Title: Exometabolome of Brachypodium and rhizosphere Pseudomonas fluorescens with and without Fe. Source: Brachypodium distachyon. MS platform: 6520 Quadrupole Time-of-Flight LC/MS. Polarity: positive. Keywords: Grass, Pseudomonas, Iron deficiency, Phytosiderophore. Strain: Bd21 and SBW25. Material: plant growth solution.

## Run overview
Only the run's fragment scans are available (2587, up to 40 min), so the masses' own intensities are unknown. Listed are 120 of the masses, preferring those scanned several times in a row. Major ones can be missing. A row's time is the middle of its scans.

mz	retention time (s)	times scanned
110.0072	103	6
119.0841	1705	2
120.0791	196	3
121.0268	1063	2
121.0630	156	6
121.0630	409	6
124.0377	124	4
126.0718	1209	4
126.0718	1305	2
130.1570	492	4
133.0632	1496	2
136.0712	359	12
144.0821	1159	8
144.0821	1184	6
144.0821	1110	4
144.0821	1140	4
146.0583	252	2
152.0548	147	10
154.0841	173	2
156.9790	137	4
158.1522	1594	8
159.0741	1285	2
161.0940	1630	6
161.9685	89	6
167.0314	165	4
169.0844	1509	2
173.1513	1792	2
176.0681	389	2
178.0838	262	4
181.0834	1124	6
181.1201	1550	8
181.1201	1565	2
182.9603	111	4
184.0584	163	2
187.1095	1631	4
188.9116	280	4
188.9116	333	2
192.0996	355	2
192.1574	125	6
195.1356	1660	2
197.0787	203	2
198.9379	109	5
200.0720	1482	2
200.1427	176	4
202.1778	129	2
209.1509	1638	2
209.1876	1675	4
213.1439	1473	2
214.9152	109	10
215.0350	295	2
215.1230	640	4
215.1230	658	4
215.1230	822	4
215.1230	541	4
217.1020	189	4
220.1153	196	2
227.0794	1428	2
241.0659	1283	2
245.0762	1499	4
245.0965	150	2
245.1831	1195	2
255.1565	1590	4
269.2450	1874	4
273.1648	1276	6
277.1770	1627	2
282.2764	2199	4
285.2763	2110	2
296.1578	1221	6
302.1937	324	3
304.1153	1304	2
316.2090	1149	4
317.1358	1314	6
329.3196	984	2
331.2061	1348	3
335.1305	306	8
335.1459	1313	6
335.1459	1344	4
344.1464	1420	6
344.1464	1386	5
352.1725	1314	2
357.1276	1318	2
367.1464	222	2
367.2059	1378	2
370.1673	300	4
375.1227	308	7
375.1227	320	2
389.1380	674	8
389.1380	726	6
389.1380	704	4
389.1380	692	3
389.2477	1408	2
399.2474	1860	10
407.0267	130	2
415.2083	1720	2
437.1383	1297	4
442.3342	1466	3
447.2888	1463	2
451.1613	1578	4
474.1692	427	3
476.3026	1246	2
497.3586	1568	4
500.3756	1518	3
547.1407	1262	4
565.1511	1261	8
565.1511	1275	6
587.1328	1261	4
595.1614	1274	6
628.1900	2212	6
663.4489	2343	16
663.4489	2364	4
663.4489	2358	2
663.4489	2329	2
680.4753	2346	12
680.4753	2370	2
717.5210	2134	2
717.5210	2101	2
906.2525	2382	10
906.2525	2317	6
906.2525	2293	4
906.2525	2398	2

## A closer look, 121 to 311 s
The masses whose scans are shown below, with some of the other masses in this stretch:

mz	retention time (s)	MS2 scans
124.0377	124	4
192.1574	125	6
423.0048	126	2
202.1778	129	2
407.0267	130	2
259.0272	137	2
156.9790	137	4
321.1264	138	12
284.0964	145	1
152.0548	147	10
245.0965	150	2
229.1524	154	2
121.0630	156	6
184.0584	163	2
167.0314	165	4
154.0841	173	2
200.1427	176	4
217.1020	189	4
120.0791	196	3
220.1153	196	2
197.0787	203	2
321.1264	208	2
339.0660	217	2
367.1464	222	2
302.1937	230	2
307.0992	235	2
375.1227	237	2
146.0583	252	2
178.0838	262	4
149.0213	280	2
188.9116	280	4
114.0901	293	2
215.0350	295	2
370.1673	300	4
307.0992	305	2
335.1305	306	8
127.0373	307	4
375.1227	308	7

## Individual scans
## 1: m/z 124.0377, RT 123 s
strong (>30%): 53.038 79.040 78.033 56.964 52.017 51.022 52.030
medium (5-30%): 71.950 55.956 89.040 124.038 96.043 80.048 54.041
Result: Level 3: C6H5NO2 | [M+H]+ | nicotinic acid or isomer | c1ncccc1C(=O)O Alternative with the same formula: Isonicotinic acid (O=C(O)c1ccncc1).
Peak formulas, by exact mass: 51.022 C4H3+ (loss of C2H3NO2); 52.017 C3H2N+ (loss of C3H4O2); 53.038 C4H5+ (loss of C2HNO2); 78.033 C5H4N+ (loss of CH2O2); 79.040 C5H5N+•; 80.048 C5H6N+ (loss of CO2); 124.038 precursor

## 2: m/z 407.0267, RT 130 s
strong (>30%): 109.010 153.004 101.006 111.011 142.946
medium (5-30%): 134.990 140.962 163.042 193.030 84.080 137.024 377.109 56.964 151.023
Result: By mass alone: 84.080 C5H10N+. Often a marker: 84.080 (lysine or pipecolate immonium); isomers are possible.

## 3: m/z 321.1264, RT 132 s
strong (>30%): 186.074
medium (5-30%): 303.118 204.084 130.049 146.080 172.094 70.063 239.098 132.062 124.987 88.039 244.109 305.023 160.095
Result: Likely formula C12H20N2O8 ([M+H]+, ion C12H21N2O8+).
Peak formulas, by exact mass: 88.039 C3H6NO2+; 130.049 C5H8NO3+; 146.080 C6H12NO3+; 160.095 C7H14NO3+; 186.074 C8H12NO4+; 204.084 C8H14NO5+
Ranked candidates for C12H20N2O8 [M+H]+: 3-epi-3-hydroxy-2'-deoxymugineic acid, O=C(O)C(O)CCNC(CCN1CC(O)C1C(=O)O)C(=O)O (42%); Mugineic acid, O=C(O)C(O)CCNC(C(=O)O)C(O)CN1CCC1C(=O)O (3%); none of these (55%)

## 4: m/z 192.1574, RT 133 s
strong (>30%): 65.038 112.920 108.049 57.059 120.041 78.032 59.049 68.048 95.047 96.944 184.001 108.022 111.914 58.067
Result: Best ion formula, uncertain: C9H22NO3+. Much of the strong signal is not assigned to this ion.

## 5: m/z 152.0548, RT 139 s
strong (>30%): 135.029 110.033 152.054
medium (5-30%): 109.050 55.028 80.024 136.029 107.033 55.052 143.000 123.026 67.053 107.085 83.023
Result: Composition C5H6N5O+; not identified further.
Peak formulas, by exact mass: 55.028 C2H3N2+ (loss of C3H3N3O); 80.024 C3H2N3+ (loss of C2H4N2O); 83.023 C3H3N2O+ (loss of C2H3N3); 109.050 C4H5N4+ (loss of HNCO); 110.033 C4H4N3O+ (loss of CH2N2); 135.029 C5H3N4O+ (loss of NH3); 152.054 precursor

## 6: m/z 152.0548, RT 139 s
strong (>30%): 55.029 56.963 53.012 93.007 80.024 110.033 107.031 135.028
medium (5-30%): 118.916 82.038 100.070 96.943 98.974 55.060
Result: Composition C5H6N5O+; not identified further. Likely class: Imidazopyrimidines.
Peak formulas, by exact mass: 53.012 C2HN2+ (loss of C3H5N3O); 55.029 C2H3N2+ (loss of C3H3N3O); 80.024 C3H2N3+ (loss of C2H4N2O); 82.038 C3H4N3+ (loss of C2H2N2O); 93.007 C4HN2O+ (loss of CH5N3)

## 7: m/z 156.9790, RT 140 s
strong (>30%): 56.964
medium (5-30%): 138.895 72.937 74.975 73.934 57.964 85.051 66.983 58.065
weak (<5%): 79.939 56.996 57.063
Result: Best ion formula, uncertain: C2H5O6S+. A better scan would help confirm this. Much of the strong signal is not assigned to this ion.

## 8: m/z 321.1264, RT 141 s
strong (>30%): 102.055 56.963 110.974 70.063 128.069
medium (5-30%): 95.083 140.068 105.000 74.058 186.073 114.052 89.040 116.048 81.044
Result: Best ion formula, uncertain: C12H21N2O8+.

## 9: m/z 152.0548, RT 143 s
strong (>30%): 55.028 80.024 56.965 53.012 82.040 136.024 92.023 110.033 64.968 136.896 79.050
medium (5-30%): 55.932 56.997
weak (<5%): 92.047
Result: Composition C5H6N5O+; not identified further.
Peak formulas, by exact mass: 53.012 C2HN2+ (loss of C3H5N3O); 55.028 C2H3N2+ (loss of C3H3N3O); 80.024 C3H2N3+ (loss of C2H4N2O); 82.040 C3H4N3+ (loss of C2H2N2O); 92.023 C4H2N3+ (loss of CH4N2O); 110.033 C4H4N3O+ (loss of CH2N2)

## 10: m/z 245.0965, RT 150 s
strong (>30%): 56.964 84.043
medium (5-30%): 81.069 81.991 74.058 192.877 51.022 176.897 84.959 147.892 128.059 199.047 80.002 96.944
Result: By mass alone: 81.069 C6H9+.

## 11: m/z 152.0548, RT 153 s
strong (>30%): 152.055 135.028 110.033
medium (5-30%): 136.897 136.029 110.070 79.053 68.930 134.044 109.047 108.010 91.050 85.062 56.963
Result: Composition C5H6N5O+; not identified further.
Peak formulas, by exact mass: 110.033 C4H4N3O+ (loss of CH2N2); 135.028 C5H3N4O+ (loss of NH3); 152.055 precursor

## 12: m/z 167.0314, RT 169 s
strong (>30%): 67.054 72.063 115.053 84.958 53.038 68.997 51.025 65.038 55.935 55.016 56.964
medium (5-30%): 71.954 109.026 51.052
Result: Best ion formula, uncertain: C8H7O4+. A better scan would help confirm this. Much of the strong signal is not assigned to this ion.

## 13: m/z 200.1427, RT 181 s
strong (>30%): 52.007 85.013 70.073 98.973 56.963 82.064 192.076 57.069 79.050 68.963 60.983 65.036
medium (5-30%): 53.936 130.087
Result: By mass alone: 82.064 C5H8N+.

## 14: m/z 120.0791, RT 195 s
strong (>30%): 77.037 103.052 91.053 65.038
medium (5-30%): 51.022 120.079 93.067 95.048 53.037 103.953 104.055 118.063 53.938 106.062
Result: Composition C8H10N+; not identified further.
Peak formulas, by exact mass: 51.022 C4H3+ (loss of C4H7N); 53.037 C4H5+ (loss of C4H5N); 65.038 C5H5+ (loss of C3H5N); 77.037 C6H5+ (loss of C2H5N); 91.053 C7H7+ (loss of CH3N); 103.052 C8H7+ (loss of NH3); 120.079 precursor

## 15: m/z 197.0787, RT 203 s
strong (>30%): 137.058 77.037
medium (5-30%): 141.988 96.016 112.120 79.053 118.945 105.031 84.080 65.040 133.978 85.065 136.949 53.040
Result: Losses from the precursor: C2H4O2 to 137.058. By mass alone: 79.053 C6H7+.

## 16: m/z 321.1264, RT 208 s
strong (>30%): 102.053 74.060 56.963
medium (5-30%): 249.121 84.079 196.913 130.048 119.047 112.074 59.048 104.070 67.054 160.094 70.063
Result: By mass alone: 130.048 C5H8NO3+, 104.070 C4H10NO2+, 102.053 C4H8NO2+, 84.079 C5H10N+, 74.060 C3H8NO+, 67.054 C5H7+, 59.048 C3H7O+. Often a marker: 84.079 (lysine or pipecolate immonium); isomers are possible.

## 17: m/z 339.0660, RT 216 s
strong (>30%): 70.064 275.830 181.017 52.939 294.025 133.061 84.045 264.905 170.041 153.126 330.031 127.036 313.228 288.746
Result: By mass alone: 84.045 C4H6NO+, 70.064 C4H8N+. Often a marker: 84.045 (glutamate or glutamine fragment), 70.064 (proline immonium); isomers are possible.

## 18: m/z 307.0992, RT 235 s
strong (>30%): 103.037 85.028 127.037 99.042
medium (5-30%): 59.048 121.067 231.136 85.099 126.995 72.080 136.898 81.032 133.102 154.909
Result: Best ion formula, uncertain: C12H19O9+.

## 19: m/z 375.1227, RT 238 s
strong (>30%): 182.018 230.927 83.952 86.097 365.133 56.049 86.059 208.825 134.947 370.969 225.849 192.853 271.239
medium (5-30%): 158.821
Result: By mass alone: 86.097 C5H12N+, 86.059 C4H8NO+, 56.049 C3H6N+. Often a marker: 86.097 (leucine or isoleucine immonium); isomers are possible.

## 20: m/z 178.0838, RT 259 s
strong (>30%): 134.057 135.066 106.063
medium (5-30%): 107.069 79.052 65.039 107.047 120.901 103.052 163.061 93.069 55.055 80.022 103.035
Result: Best ion formula, uncertain: C10H12NO2+. A better scan would help confirm this. Much of the strong signal is not assigned to this ion.

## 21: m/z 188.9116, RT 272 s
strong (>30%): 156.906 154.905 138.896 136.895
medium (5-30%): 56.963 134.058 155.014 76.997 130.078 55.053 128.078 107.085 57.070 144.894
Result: Likely inorganic or metal-containing ion.

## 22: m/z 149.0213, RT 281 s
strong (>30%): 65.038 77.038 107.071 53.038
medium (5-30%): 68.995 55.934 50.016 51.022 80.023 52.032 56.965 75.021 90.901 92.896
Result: Best ion formula, uncertain: C8H5O3+. A better scan would help confirm this.

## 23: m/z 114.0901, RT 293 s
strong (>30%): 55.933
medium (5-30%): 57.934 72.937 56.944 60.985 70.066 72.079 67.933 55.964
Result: Likely inorganic or metal-containing ion.

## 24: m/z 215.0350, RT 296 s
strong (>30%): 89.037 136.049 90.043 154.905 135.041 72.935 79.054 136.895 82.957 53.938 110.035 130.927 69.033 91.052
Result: Best ion formula, uncertain: C9H11O4S+. Much of the strong signal is not assigned to this ion.

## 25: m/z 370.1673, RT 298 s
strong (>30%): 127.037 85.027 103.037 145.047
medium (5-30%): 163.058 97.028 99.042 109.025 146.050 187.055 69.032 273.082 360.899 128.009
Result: Likely formula C14H24O10 ([M+NH4]+, ion C14H28NO10+).
Peak formulas, by exact mass: 85.027 C4H5O2+; 97.028 C5H5O2+; 103.037 C4H7O3+; 127.037 C6H7O3+; 145.047 C6H9O4+; 163.058 C6H11O5+
Ranked candidates for C14H24O10 [M+NH4]+: CCOC1OC(COC(=O)CC(C)(O)CC(=O)O)C(O)C(O)C1O (23%); CCOC1OC(CO)C(OC(=O)CC(C)(O)CC(=O)O)C(O)C1O (7%); none of these (70%)

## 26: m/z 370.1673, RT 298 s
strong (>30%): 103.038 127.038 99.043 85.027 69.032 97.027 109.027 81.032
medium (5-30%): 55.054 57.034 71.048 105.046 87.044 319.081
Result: Likely formula C14H24O10 ([M+NH4]+, ion C14H28NO10+).
Peak formulas, by exact mass: 55.054 C4H7+; 57.034 C3H5O+; 69.032 C4H5O+; 71.048 C4H7O+; 81.032 C5H5O+; 85.027 C4H5O2+; 87.044 C4H7O2+; 97.027 C5H5O2+; 99.043 C5H7O2+; 103.038 C4H7O3+; 109.027 C6H5O2+; 127.038 C6H7O3+

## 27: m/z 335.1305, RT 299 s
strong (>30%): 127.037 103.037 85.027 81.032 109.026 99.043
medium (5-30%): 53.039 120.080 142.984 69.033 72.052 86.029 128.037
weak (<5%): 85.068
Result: By mass alone: 120.080 C8H10N+, 103.037 C4H7O3+, 85.027 C4H5O2+, 53.039 C4H5+. Often a marker: 120.080 (phenylalanine immonium); isomers are possible.

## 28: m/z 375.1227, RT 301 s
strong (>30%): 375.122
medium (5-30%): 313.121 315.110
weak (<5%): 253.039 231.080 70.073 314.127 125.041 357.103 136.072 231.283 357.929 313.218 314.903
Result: Composition C14H24NaO10+; not identified further. A better scan would help confirm this.

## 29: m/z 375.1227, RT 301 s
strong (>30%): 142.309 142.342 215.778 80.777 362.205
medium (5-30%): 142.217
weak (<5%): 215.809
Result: Best ion formula, uncertain: C14H24NaO10+. A better scan would help confirm this. Much of the strong signal is not assigned to this ion.

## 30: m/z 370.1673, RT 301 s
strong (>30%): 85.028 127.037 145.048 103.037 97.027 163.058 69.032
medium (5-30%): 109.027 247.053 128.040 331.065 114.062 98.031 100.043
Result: Composition C14H28NO10+; not identified further.
Peak formulas, by exact mass: 69.032 C4H5O+; 85.028 C4H5O2+; 97.027 C5H5O2+; 103.037 C4H7O3+; 109.027 C6H5O2+; 145.048 C6H9O4+; 163.058 C6H11O5+

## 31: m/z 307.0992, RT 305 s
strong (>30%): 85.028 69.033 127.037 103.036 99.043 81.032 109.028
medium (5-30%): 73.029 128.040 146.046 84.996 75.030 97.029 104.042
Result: Composition C12H19O9+; not identified further.
Peak formulas, by exact mass: 69.033 C4H5O+; 73.029 C3H5O2+; 81.032 C5H5O+; 85.028 C4H5O2+; 97.029 C5H5O2+; 99.043 C5H7O2+; 109.028 C6H5O2+; 127.037 C6H7O3+

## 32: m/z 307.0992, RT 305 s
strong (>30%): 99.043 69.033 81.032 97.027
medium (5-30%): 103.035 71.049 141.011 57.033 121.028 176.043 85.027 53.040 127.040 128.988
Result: Best ion formula, uncertain: C12H19O9+.
Peak formulas, by exact mass: 57.033 C3H5O+; 69.033 C4H5O+; 71.049 C4H7O+; 81.032 C5H5O+; 85.027 C4H5O2+; 97.027 C5H5O2+; 99.043 C5H7O2+; 121.028 C7H5O2+

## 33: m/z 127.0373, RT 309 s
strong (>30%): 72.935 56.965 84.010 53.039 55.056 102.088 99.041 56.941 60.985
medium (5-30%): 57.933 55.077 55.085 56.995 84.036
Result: Best ion formula, uncertain: C6H7O3+. A better scan would help confirm this. Much of the strong signal is not assigned to this ion.

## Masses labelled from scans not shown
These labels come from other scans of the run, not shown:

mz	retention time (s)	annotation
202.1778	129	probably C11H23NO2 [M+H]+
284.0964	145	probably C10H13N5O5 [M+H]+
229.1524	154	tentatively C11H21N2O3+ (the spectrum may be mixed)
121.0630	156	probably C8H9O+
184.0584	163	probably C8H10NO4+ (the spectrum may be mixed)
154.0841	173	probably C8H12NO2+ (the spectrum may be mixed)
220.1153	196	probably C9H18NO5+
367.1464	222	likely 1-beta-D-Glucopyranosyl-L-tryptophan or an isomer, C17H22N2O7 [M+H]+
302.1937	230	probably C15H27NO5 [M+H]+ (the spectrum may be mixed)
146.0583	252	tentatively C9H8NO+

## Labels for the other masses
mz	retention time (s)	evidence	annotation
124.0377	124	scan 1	tentatively nicotinic acid or an isomer, C6H5NO2 [M+H]+
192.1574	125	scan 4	tentatively C9H22NO3+ (the spectrum may be mixed)
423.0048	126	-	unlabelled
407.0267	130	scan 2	unlabelled
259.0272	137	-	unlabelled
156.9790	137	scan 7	tentatively C2H5O6S+ (the spectrum may be mixed)
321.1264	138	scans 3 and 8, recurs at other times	probably C12H20N2O8 [M+H]+ (perhaps background, or a peak's tail)
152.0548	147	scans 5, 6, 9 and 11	C5H6N5O+
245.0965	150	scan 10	unlabelled
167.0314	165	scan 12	tentatively C8H7O4+ (the spectrum may be mixed)
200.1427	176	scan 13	unlabelled
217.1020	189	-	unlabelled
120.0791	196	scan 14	C8H10N+
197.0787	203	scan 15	unlabelled
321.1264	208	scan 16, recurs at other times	unlabelled (perhaps background, or a peak's tail)
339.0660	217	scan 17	unlabelled
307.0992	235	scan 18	tentatively C12H19O9+
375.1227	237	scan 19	unlabelled
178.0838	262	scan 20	tentatively C10H12NO2+ (the spectrum may be mixed)
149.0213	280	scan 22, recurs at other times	tentatively C8H5O3+ (perhaps background, or a peak's tail)
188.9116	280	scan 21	probably an inorganic or metal-containing ion
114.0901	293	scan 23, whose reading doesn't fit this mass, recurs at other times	unlabelled (perhaps background, or a peak's tail)
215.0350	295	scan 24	tentatively C9H11O4S+ (the spectrum may be mixed)
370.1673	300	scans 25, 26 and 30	probably C14H24O10 [M+NH4]+
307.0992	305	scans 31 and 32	C12H19O9+
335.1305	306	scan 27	unlabelled
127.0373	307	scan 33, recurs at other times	tentatively C6H7O3+ (the spectrum may be mixed) (perhaps background, or a peak's tail)
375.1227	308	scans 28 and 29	probably C14H24NaO10+